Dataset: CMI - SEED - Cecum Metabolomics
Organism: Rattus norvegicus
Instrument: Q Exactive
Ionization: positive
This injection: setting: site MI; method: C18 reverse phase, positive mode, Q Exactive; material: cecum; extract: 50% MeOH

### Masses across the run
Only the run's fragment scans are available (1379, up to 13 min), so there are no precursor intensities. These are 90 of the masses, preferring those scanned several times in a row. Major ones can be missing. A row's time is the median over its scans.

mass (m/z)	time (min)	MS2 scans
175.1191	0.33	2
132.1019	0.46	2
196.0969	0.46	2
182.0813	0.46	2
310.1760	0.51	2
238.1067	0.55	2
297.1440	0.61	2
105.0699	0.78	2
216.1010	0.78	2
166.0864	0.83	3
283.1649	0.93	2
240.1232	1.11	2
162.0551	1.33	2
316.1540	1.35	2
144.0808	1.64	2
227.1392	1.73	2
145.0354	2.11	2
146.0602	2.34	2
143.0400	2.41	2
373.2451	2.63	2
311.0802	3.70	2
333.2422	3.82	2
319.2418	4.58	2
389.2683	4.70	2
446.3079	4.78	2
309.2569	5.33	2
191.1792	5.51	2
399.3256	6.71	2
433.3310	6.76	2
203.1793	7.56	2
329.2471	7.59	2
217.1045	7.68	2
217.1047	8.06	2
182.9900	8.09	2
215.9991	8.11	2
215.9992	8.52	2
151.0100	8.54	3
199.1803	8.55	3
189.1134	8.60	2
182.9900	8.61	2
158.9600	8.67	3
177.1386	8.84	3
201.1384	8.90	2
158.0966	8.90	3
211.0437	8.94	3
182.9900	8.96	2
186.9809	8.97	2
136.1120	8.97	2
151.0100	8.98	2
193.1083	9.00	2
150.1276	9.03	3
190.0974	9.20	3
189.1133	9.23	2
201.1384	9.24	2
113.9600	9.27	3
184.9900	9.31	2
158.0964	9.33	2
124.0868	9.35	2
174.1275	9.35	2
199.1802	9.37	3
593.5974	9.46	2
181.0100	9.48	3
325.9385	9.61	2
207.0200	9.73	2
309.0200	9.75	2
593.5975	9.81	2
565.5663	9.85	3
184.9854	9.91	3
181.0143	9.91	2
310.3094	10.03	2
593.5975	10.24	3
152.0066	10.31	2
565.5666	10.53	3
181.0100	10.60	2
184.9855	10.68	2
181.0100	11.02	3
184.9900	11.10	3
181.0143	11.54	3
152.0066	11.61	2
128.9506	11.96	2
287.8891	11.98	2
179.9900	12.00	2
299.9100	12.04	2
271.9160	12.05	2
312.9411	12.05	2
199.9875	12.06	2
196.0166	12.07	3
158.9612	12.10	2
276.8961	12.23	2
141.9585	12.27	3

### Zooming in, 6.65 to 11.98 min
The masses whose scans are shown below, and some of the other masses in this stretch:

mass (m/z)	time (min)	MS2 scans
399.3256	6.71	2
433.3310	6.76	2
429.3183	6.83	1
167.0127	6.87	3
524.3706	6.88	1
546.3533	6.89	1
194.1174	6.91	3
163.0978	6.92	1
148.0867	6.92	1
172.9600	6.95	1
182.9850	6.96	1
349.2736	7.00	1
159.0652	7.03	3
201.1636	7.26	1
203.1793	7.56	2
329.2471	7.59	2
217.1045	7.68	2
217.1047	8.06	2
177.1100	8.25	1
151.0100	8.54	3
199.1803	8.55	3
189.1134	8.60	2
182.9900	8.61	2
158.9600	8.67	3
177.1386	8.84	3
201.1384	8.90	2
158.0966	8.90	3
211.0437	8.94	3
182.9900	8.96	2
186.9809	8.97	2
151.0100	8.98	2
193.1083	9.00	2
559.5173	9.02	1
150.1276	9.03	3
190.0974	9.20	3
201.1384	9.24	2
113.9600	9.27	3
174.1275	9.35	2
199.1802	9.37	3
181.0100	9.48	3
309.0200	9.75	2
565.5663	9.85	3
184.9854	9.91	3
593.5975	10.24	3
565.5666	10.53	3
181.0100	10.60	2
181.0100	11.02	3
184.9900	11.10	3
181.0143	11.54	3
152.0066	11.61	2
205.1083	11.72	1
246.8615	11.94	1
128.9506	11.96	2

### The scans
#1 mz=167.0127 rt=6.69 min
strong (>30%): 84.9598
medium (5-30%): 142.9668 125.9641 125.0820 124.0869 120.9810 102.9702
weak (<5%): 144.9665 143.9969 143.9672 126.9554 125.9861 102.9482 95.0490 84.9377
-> Reads as inorganic or metal-containing ion.

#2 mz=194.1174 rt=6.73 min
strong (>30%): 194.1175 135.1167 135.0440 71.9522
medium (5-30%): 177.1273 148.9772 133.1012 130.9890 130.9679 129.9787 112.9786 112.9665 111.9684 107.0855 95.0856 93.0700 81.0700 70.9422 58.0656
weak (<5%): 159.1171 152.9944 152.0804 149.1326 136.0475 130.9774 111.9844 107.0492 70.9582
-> C11H16NO2+; most likely C11H16NO2 as [M]+. No structure assigned.
Peak assignments: m/z 58.0656 C3H8N+; m/z 81.0700 C6H9+; m/z 93.0700 C7H9+; m/z 95.0856 C7H11+; m/z 107.0855 C8H11+; m/z 133.1012 C10H13+; m/z 135.0440 C8H7O2+; m/z 135.1167 C10H15+; m/z 194.1175 C11H16NO2+ precursor
Structure candidates for C11H16NO2 [M]+, most likely first: (4-carboxyphenyl)methyl-trimethylazanium, C[N+](C)(C)Cc1ccc(C(=O)O)cc1, p=0.53; none of these, p=0.47

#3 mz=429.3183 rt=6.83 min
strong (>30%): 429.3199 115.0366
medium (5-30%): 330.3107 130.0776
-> Best ion formula, uncertain: C22H46NaO6+.
Peak assignments: m/z 115.0366 C3H8NaO3+; m/z 130.0776 C10H10+•; m/z 429.3199 C22H46NaO6+ precursor

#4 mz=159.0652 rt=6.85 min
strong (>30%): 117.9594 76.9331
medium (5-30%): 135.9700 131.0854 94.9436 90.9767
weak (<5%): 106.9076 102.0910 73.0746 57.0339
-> Reads as inorganic or metal-containing ion.

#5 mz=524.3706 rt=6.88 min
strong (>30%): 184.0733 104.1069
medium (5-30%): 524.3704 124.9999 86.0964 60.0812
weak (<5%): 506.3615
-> lysophosphatidylcholine; LPC 18:0; C26H54NO7P; [M+H]+. Branching and the place of the chain on the backbone are not determined.
Peak assignments: m/z 60.0812 C3H10N+; m/z 86.0964 C5H12N+; m/z 104.1069 C5H14NO+; m/z 124.9999 C2H6O4P+; m/z 184.0733 C5H15NO4P+; m/z 506.3615 C26H53NO6P+; m/z 524.3704 C26H55NO7P+ precursor

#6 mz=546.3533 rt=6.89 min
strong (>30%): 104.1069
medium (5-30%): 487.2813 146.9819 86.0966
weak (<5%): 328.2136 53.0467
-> Elutes with scan 5, and together they fit one molecule, C26H54NO7P, as [M+H]+ there and [M+Na]+ here. A weak lead: LPC 18:0, C26H54NO7P, [M+Na]+.
Peak assignments: m/z 86.0966 C5H12N+; m/z 104.1069 C5H14NO+; m/z 146.9819 C2H5NaO4P+

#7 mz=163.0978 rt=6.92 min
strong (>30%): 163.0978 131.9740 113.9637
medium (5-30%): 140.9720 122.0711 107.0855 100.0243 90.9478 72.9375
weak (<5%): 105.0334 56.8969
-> Best ion formula, uncertain: C8H11N4+. This spectrum alone may not be enough to confirm it. Much of the strong signal is not assigned to this ion.

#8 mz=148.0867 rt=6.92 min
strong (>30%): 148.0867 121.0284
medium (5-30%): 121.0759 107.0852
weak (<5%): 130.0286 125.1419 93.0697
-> The ion is C8H10N3+. A better scan would help confirm this.

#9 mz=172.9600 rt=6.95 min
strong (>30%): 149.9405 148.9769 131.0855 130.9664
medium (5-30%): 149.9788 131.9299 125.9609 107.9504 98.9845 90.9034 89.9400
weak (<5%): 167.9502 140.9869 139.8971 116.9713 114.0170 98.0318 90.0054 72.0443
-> Reads as inorganic or metal-containing ion.

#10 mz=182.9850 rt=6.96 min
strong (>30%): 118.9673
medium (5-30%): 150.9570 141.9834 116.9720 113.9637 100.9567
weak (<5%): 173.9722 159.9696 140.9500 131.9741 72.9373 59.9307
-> Reads as inorganic or metal-containing ion.

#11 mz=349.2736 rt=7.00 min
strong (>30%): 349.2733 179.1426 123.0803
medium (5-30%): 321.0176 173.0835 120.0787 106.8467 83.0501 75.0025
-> Best ion formula, uncertain: C22H37O3+.
Peak assignments: m/z 83.0501 C5H7O+; m/z 123.0803 C8H11O+; m/z 179.1426 C12H19O+; m/z 349.2733 C22H37O3+ precursor
Structure candidates for C22H36O3 [M+H]+, most likely first: 12,15-Epoxy-13,14-dimethyleicosa-10,12,14-trienoic acid, CCCCCc1oc(C=CCCCCCCCCC(=O)O)c(C)c1C, p=0.22; CCCC=Cc1oc(CCCCCCCCCCC(=O)O)c(C)c1C, p=0.10; none of these, p=0.68

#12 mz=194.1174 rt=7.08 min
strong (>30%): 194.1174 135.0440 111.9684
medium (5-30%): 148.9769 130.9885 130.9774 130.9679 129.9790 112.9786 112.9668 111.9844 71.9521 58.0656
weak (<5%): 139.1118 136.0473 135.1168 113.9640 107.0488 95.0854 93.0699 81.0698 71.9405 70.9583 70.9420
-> C11H16NO2+; most likely C11H16NO2 as [M]+. No structure assigned.

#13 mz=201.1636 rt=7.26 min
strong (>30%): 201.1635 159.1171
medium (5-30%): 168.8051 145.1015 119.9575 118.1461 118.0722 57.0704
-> The ion is C15H21+.
Peak assignments: m/z 57.0704 C4H9+; m/z 145.1015 C11H13+; m/z 159.1171 C12H15+; m/z 201.1635 C15H21+ precursor

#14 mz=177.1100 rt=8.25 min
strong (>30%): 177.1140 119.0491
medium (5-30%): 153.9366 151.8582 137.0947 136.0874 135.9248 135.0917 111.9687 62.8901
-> Formula: undetermined. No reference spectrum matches.

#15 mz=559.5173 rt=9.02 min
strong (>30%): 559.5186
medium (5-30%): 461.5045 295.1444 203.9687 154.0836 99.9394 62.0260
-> Best ion formula, uncertain: C34H68N2NaO2+. Another ion of the same compound would help confirm this.

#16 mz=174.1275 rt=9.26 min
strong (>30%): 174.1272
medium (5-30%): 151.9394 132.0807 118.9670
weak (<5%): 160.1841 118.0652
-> C12H16N+; most likely C12H15N as [M+H]+. No structure assigned.
Peak assignments: m/z 118.0652 C8H8N+; m/z 132.0807 C9H10N+; m/z 174.1272 C12H16N+ precursor

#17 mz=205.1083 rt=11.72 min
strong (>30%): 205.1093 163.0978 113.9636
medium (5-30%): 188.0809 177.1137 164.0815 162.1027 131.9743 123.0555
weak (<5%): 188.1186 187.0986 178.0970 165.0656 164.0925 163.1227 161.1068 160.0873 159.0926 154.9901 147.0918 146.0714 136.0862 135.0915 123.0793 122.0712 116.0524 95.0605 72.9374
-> The ion is C10H13N4O+. Another ion of the same compound would help confirm this.
Peak assignments: m/z 122.0712 C6H8N3+; m/z 123.0555 C6H7N2O+; m/z 160.0873 C9H10N3+; m/z 162.1027 C9H12N3+; m/z 163.0978 C8H11N4+; m/z 164.0815 C8H10N3O+; m/z 188.0809 C10H10N3O+; m/z 205.1093 C10H13N4O+ precursor

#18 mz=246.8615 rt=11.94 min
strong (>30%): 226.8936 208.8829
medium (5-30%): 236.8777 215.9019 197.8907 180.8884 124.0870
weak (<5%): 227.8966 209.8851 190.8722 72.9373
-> Reads as inorganic or metal-containing ion.

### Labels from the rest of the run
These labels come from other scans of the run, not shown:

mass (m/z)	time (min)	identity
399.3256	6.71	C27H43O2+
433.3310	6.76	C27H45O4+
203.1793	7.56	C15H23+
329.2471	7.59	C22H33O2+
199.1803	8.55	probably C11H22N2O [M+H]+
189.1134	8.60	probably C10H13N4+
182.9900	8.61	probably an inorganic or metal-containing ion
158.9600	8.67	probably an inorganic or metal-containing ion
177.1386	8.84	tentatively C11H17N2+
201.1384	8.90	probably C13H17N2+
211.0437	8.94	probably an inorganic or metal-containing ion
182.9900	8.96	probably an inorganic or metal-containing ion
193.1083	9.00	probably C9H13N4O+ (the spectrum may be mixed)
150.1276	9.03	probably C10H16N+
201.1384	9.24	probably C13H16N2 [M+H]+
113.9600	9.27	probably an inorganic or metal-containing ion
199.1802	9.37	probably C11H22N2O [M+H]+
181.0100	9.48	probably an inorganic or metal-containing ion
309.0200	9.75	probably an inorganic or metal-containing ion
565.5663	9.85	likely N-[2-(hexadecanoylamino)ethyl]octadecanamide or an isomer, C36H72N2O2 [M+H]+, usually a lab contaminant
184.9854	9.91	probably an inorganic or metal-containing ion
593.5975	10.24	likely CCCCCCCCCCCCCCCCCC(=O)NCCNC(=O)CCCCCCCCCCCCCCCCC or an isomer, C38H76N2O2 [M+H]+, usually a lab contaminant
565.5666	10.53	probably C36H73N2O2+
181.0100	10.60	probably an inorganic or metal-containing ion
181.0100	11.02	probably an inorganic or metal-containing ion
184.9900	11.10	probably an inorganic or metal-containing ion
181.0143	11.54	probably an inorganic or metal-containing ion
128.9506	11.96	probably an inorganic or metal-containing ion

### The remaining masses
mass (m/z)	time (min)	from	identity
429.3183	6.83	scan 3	tentatively C22H46NaO6+
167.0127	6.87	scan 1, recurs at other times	probably an inorganic or metal-containing ion (perhaps background, or a peak's tail)
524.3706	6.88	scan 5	LPC 18:0, C26H54NO7P [M+H]+
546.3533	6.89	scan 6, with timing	probably [M+Na]+ of the molecule that gives 524.3706 (LPC 18:0)
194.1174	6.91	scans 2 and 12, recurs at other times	probably C11H16NO2 [M]+ (perhaps background, or a peak's tail)
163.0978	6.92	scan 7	tentatively C8H11N4+ (the spectrum may be mixed)
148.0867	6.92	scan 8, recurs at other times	probably C8H10N3+ (perhaps background, or a peak's tail)
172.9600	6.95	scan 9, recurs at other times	probably an inorganic or metal-containing ion (perhaps background, or a peak's tail)
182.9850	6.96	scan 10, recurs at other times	probably an inorganic or metal-containing ion (perhaps background, or a peak's tail)
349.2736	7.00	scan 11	tentatively C22H37O3+
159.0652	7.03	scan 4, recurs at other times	probably an inorganic or metal-containing ion (perhaps background, or a peak's tail)
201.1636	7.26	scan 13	C15H21+
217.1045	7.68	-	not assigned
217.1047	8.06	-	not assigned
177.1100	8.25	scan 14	not assigned
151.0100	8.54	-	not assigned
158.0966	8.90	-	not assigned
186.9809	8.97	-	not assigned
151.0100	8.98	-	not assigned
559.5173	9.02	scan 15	tentatively C34H68N2NaO2+
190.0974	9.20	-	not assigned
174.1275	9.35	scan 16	probably C12H15N [M+H]+
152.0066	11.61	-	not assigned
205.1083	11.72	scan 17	probably C10H13N4O+
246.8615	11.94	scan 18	probably an inorganic or metal-containing ion

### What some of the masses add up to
- At 6.88 min, 2 masses probably come from one molecule, LPC 18:0 (C26H54NO7P): 524.3706 [M+H]+ and 546.3533 [M+Na]+.